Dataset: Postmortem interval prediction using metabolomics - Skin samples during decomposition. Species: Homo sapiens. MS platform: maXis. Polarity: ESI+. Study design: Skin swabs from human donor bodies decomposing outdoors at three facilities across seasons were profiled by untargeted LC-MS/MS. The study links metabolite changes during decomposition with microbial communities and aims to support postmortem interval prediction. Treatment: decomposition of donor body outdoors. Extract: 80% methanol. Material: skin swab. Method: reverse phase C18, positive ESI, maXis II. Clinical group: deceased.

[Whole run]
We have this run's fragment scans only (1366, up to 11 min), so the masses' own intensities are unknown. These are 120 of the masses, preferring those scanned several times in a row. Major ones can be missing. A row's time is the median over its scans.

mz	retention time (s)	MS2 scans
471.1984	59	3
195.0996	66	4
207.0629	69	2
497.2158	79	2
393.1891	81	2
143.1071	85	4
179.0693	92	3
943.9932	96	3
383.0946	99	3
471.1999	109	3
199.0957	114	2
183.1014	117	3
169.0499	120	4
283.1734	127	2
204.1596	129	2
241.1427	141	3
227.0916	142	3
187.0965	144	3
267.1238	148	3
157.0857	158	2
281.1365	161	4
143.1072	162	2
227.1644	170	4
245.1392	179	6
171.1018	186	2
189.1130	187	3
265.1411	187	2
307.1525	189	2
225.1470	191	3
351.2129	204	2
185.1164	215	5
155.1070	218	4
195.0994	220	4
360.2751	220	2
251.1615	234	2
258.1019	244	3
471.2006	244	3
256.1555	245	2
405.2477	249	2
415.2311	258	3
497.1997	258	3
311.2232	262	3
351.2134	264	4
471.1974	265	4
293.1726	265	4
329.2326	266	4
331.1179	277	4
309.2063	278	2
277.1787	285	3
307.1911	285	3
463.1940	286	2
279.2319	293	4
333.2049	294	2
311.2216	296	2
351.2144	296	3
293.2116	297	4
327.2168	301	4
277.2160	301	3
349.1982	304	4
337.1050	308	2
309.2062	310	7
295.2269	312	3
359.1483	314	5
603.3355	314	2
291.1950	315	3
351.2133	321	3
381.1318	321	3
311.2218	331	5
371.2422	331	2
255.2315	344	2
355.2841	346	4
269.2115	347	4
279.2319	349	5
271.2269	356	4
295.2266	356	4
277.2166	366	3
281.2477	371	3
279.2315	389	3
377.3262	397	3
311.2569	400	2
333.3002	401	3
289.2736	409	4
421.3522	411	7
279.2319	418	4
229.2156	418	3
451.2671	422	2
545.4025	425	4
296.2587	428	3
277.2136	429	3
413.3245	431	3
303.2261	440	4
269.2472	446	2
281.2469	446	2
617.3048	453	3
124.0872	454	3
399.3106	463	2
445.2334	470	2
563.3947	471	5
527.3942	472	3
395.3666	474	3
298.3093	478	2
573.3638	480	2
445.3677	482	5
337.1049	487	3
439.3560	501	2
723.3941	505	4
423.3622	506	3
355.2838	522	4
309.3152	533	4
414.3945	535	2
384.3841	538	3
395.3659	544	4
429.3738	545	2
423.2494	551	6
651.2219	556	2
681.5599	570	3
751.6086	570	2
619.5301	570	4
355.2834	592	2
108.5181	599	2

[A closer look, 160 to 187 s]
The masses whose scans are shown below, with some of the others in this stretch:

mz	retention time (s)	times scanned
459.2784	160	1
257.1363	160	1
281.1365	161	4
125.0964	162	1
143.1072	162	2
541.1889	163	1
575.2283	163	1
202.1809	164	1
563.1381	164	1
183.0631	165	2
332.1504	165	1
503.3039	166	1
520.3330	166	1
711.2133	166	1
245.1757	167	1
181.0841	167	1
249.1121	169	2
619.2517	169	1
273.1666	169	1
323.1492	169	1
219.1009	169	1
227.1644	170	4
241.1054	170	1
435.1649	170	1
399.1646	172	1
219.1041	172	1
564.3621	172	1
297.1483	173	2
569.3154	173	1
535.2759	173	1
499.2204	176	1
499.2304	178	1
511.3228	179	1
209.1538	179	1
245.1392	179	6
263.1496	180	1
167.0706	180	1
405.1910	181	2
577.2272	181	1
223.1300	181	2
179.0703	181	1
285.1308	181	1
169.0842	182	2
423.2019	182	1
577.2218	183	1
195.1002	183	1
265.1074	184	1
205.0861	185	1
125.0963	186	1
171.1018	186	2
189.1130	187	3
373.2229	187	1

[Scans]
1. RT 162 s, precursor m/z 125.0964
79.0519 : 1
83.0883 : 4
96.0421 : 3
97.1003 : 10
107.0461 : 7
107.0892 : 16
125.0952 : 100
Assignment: The ion is C8H13O+. A better scan would help confirm this.

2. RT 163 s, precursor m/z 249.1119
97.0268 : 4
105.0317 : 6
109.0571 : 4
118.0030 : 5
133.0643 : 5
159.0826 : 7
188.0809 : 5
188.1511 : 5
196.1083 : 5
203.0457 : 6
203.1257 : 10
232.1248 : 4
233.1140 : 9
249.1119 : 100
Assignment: Tentative composition C14H17O4+. A better scan would help confirm this.

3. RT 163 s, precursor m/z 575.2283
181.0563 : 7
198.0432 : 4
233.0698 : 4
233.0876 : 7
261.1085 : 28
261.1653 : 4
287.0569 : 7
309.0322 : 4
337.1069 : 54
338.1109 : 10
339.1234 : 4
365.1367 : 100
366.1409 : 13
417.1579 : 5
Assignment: Ion C31H36NaO9+, likely [M+Na]+ of C31H36O9; structure open. Confidence 0.75.
Peak formulas, by exact mass: 261.1085 C13H18NaO4+; 287.0569 C15H11O6+; 417.1579 C22H25O8+ loss of C9H11NaO

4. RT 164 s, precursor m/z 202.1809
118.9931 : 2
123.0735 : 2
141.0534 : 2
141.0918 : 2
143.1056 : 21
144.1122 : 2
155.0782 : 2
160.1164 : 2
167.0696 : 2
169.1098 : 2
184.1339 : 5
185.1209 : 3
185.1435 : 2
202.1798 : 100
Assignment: The ion is C11H24NO2+. A better scan would help confirm this. Confidence 0.98.
Structure candidates for C11H24NO2 [M]+, most likely first: Hexanoylcholine, CCCCCC(=O)OCC[N+](C)(C)C (0.17); 2-(2,3-dimethylbutanoyloxy)ethyl-trimethylazanium, CC(C)C(C)C(=O)OCC[N+](C)(C)C (0.04); none of these (0.79)
Peak formulas, by exact mass: 143.1056 C8H15O2+ loss of C3H9N; 202.1798 C11H24NO2+ (precursor)

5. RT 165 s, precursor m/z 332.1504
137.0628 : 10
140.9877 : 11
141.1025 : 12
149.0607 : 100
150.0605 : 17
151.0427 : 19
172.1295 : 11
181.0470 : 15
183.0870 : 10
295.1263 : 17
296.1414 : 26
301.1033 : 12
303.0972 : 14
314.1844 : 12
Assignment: The ion is C18H22NO5+. A better scan would help confirm this. Much of the strong signal is not assigned to this ion.

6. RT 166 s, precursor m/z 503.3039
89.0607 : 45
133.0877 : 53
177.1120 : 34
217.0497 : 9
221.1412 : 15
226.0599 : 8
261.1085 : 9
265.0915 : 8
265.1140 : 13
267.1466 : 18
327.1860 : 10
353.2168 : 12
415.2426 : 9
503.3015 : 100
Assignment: Likely undecaethylene glycol, OCCOCCOCCOCCOCCOCCOCCOCCOCCOCCOCCO (C22H46O12, [M+H]+). Confidence 0.83. Class: Organooxygen compounds.
Structure candidates for C22H46O12 [M+H]+, most likely first: undecaethylene glycol, OCCOCCOCCOCCOCCOCCOCCOCCOCCOCCOCCO (0.83); none of these (0.17)
Peak formulas, by exact mass: 89.0607 C4H9O2+ from *CCOCCO; 133.0877 C6H13O3+ from *CCOCCOCCO; 177.1120 C8H17O4+ from *CCOCCOCCOCCO; 217.0497 C12H9O4+; 265.0915 C10H17O8+; 267.1466 C11H23O7+; 353.2168 C16H33O8+ from *CCOCCOCCOCCOCCOCCOCCOCCO; 503.3015 C22H47O12+ (precursor)

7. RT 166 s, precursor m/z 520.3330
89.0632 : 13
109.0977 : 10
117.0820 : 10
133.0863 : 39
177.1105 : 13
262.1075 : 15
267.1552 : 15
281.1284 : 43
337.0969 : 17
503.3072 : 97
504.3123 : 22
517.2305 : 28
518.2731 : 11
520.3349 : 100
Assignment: Comes out with scan 6, and the two masses fit one molecule, C22H46O12, as [M+H]+ there and [M+NH4]+ here. So this ion is probably C22H50NO12+.
Peak formulas, by exact mass: 133.0863 C6H13O3+; 177.1105 C8H17O4+; 262.1075 C14H16NO4+; 503.3072 C22H47O12+ loss of NH3; 520.3349 C22H50NO12+ (precursor)

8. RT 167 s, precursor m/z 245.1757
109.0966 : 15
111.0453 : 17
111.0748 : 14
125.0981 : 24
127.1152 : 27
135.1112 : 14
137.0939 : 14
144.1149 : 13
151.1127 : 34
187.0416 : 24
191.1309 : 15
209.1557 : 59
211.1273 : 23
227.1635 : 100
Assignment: Tentative composition C13H25O4+. A better scan would help confirm this. Much of the strong signal is not assigned to this ion.

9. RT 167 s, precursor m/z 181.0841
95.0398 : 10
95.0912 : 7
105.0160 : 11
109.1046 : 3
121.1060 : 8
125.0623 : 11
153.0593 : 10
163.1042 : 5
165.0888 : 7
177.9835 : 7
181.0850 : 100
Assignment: Tentative composition C10H13O3+. A better scan would help confirm this.

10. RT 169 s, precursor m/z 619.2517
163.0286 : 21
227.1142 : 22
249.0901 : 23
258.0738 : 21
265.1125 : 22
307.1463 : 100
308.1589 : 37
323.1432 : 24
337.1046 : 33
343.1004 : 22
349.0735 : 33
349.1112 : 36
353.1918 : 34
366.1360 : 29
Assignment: Tentative composition C26H44NaO15+. This ion alone may not settle the call. Confidence 0.69.
Peak formulas, by exact mass: 227.1142 C8H19O7+; 353.1918 C17H30NaO6+

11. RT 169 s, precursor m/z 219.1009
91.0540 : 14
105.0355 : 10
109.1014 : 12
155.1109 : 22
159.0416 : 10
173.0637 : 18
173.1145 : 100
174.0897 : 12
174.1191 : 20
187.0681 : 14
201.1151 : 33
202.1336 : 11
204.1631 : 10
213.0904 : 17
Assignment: Tentative composition C13H15O3+. A better scan would help confirm this. Much of the strong signal is not assigned to this ion.

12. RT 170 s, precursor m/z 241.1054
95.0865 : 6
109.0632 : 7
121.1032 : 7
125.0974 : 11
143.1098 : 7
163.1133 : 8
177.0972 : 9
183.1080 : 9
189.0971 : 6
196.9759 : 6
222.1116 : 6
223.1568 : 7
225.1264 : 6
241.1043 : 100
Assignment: Mass differences fit C5H8O4 to 109.0632. By mass alone: 95.0865 C7H11+. Formula: undetermined. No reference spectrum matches.

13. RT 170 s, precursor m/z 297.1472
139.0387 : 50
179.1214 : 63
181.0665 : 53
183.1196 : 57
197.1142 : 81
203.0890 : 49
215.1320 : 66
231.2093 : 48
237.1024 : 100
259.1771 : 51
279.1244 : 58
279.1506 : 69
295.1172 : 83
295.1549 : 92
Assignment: The ion is C19H21O3+. A better scan would help confirm this. Much of the strong signal is not assigned to this ion.

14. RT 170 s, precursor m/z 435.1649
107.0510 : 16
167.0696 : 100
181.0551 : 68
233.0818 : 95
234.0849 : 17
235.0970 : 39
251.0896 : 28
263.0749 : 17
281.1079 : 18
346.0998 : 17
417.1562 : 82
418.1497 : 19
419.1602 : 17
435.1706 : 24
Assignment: Tentative composition C22H27O9+. Confidence 0.60.
Structure candidates for C22H26O9 [M+H]+, most likely first: Ciwujiatone, COc1cc(C(=O)C2COC(c3cc(OC)c(O)c(OC)c3)C2CO)cc(OC)c1O (0.29); none of these (0.71)
Peak formulas, by exact mass: 167.0696 C9H11O3+; 233.0818 C13H13O4+; 235.0970 C13H15O4+; 251.0896 C13H15O5+ loss of C9H12O4; 263.0749 C10H15O8+ loss of C12H12O; 417.1562 C22H25O8+ loss of H2O

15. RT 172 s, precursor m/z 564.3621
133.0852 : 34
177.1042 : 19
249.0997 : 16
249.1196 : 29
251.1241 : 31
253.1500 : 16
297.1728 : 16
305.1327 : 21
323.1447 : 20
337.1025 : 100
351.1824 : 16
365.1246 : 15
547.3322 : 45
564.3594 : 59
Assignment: Tentative composition C24H54NO13+. A better scan would help confirm this.

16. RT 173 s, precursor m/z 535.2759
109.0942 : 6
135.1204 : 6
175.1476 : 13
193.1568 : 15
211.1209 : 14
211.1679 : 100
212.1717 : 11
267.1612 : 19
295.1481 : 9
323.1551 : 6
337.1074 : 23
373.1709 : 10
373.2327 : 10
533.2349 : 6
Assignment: Tentative composition C25H43O12+. Confidence 0.80.
Peak formulas, by exact mass: 175.1476 C13H19+; 193.1568 C13H21O+; 211.1679 C13H23O2+; 267.1612 C15H23O4+; 373.1709 C14H29O11+ loss of C11H14O

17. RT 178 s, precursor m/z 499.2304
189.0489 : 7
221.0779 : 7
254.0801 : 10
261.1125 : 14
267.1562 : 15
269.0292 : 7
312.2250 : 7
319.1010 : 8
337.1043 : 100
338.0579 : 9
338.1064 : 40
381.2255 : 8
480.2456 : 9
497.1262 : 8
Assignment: Tentative composition C26H36NaO8+. This ion alone may not settle the call. Confidence 0.66.
Peak formulas, by exact mass: 221.0779 C10H14NaO4+; 267.1562 C13H24NaO4+; 337.1043 C18H18NaO5+ loss of C8H18O3

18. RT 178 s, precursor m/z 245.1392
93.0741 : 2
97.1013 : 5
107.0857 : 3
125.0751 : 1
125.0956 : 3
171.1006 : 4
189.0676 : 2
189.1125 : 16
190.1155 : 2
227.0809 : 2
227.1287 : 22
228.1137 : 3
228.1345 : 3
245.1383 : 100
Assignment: The ion is C12H21O5+. Confidence 0.96.
Peak formulas, by exact mass: 97.1013 C7H13+ loss of C5H8O5; 107.0857 C8H11+ loss of C4H10O5; 125.0956 C8H13O+ loss of C4H8O4; 171.1006 C9H15O3+ loss of C3H6O2; 189.1125 C9H17O4+ loss of C3H4O; 227.1287 C12H19O4+ loss of H2O; 245.1383 C12H21O5+ (precursor)

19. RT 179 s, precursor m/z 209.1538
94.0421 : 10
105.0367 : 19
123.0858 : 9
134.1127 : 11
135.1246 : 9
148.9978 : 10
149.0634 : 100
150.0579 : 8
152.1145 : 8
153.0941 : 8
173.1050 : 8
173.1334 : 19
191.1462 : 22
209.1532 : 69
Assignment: The ion is C13H21O2+. A better scan would help confirm this.

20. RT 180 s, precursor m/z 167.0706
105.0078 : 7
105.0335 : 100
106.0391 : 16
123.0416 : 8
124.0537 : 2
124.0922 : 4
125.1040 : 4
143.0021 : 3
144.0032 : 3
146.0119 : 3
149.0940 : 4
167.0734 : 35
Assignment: [M+H]+ of C9H10O3; best candidate, uncertain: 2-Hydroxyethyl benzoate, O=C(OCCO)c1ccccc1. A better scan would help confirm this. Confidence 0.61.
Structure candidates for C9H10O3 [M+H]+, most likely first: 2-Hydroxyethyl benzoate, O=C(OCCO)c1ccccc1 (0.61); 2-phenyl-1,3-dioxolan-2-ol, OC1(c2ccccc2)OCCO1 (0.03); none of these (0.36)
Peak formulas, by exact mass: 105.0335 C7H5O+ loss of C2H6O2

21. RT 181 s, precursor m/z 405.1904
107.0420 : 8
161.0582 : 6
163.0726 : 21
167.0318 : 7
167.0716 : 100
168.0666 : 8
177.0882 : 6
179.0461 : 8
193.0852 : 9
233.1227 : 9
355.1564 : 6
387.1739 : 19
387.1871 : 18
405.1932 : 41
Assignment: Ion C22H29O7+, likely [M+H]+ of C22H28O7; structure open. Confidence 0.81.
Structure candidates for C22H28O7 [M+H]+, most likely first: COc1cc(CCC(=O)CC(O)CCc2cc(OC)c(O)c(OC)c2)ccc1O (0.15); none of these (0.85)
Peak formulas, by exact mass: 161.0582 C10H9O2+; 167.0716 C9H11O3+; 193.0852 C11H13O3+; 355.1564 C21H23O5+; 405.1932 C22H29O7+ (precursor)

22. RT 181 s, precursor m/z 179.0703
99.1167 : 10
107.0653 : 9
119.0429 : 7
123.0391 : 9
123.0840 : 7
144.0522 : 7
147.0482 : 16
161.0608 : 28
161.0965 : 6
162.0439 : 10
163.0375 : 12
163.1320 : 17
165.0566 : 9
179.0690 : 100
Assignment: Ion C10H11O3+, likely [M+H]+ of C10H10O3; structure open.

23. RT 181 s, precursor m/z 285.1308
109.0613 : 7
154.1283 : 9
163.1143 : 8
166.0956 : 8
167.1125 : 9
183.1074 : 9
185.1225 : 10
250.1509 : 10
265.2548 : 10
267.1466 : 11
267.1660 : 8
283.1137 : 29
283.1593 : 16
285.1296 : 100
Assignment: The ion is C12H22NaO6+. This ion alone may not settle the call.

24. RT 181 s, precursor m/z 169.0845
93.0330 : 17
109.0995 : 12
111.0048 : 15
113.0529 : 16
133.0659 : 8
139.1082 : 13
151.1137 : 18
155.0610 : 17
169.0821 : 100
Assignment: Tentative composition C7H14NaO3+. A better scan would help confirm this.

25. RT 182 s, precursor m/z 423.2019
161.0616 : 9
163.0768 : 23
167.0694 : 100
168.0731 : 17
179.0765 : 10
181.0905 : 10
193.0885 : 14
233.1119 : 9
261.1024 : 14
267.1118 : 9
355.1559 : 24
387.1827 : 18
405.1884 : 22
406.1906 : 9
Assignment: Tentative composition C22H31O8+. This ion alone may not settle the call. Confidence 0.76.
Peak formulas, by exact mass: 161.0616 C10H9O2+; 163.0768 C10H11O2+; 167.0694 C9H11O3+; 355.1559 C21H23O5+; 387.1827 C22H27O6+ loss of 2 H2O; 405.1884 C22H29O7+ loss of H2O

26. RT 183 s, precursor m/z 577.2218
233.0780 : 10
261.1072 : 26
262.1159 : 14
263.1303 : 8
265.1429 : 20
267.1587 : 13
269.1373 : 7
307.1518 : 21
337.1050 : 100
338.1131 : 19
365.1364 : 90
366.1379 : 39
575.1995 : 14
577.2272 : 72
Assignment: Ion C27H38NaO12+, likely [M+Na]+ of C27H38O12; structure open. This ion alone may not settle the call. Confidence 0.71.
Peak formulas, by exact mass: 233.0780 C11H14NaO4+; 261.1072 C13H18NaO4+; 263.1303 C15H19O4+; 337.1050 C18H18NaO5+; 365.1364 C20H22NaO5+; 577.2272 C27H38NaO12+ (precursor)

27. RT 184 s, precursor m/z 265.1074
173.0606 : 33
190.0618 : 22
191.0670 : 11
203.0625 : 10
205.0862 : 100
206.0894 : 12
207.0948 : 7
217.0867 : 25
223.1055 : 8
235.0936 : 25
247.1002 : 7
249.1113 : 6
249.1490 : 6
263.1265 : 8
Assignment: The ion is C14H17O5+. A better scan would help confirm this. Confidence 0.98.
Peak formulas, by exact mass: 173.0606 C11H9O2+ loss of C3H8O3; 205.0862 C12H13O3+ loss of C2H4O2; 217.0867 C13H13O3+ loss of CH4O2

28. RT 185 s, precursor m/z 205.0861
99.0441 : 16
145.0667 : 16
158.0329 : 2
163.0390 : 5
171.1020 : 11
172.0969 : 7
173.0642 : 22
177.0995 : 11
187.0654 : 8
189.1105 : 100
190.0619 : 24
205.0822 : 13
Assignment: The ion is C12H13O3+. A better scan would help confirm this. Much of the strong signal is not assigned to this ion.

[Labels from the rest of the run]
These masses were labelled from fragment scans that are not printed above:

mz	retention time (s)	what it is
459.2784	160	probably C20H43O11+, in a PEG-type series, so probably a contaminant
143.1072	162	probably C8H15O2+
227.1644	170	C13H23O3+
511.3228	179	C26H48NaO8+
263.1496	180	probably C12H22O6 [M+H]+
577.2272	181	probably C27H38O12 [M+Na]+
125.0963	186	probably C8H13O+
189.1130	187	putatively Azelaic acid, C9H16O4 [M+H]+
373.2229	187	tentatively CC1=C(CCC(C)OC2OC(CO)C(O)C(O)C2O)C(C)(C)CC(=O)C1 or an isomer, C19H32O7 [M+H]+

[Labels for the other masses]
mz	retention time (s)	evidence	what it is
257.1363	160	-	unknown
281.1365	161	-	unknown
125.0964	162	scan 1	probably C8H13O+
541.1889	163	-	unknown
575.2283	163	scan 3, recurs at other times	probably C31H36O9 [M+Na]+ (perhaps background, or a peak's tail)
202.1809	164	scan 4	probably C11H24NO2+
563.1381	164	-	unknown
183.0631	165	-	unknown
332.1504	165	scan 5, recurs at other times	probably C18H22NO5+ (the spectrum may be mixed) (perhaps background, or a peak's tail)
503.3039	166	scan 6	likely undecaethylene glycol, C22H46O12 [M+H]+, usually a lab contaminant
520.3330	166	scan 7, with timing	probably [M+NH4]+ of the molecule that gives 503.3039 (likely undecaethylene glycol), usually a lab contaminant
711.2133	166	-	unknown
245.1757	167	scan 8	tentatively C13H25O4+ (the spectrum may be mixed)
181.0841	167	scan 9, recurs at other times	tentatively C10H13O3+ (perhaps background, or a peak's tail)
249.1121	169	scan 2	tentatively C14H17O4+
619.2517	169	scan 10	tentatively C26H44NaO15+
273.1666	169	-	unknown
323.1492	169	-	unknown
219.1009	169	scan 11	tentatively C13H15O3+ (the spectrum may be mixed)
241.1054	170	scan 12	unknown
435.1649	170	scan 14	tentatively C22H27O9+
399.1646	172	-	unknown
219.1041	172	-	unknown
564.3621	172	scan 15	tentatively C24H54NO13+
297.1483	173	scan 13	probably C19H21O3+ (the spectrum may be mixed)
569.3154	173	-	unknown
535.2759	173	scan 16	tentatively C25H43O12+
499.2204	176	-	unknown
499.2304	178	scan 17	tentatively C26H36NaO8+
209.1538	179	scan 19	probably C13H21O2+
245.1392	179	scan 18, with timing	probably [M+H-H2O]+ of the molecule that gives 263.1496 (C12H22O6)
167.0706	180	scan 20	tentatively 2-Hydroxyethyl benzoate, C9H10O3 [M+H]+, usually a lab contaminant
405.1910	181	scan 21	probably C22H28O7 [M+H]+
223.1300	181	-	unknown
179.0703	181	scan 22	probably C10H10O3 [M+H]+
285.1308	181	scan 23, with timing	probably [M+Na]+ of the molecule that gives 263.1496 (C12H22O6)
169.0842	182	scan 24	tentatively C7H14NaO3+
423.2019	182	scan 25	tentatively C22H31O8+
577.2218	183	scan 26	probably C27H38O12 [M+Na]+
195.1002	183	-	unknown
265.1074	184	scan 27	probably C14H17O5+
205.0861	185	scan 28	probably C12H13O3+ (the spectrum may be mixed)
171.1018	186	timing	probably [M+H-H2O]+ of the molecule that gives 189.1130 (putatively Azelaic acid)

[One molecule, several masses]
- At 166 s, 2 masses probably come from one molecule, likely undecaethylene glycol (C22H46O12), usually a lab contaminant: 503.3039 [M+H]+ and 520.3330 [M+NH4]+.
- At 180 s, 3 masses probably come from one molecule, C12H22O6: 263.1496 [M+H]+, 285.1308 [M+Na]+ and 245.1392 [M+H-H2O]+.
- At 187 s, 2 masses probably come from one molecule, putatively Azelaic acid (C9H16O4): 189.1130 [M+H]+ and 171.1018 [M+H-H2O]+.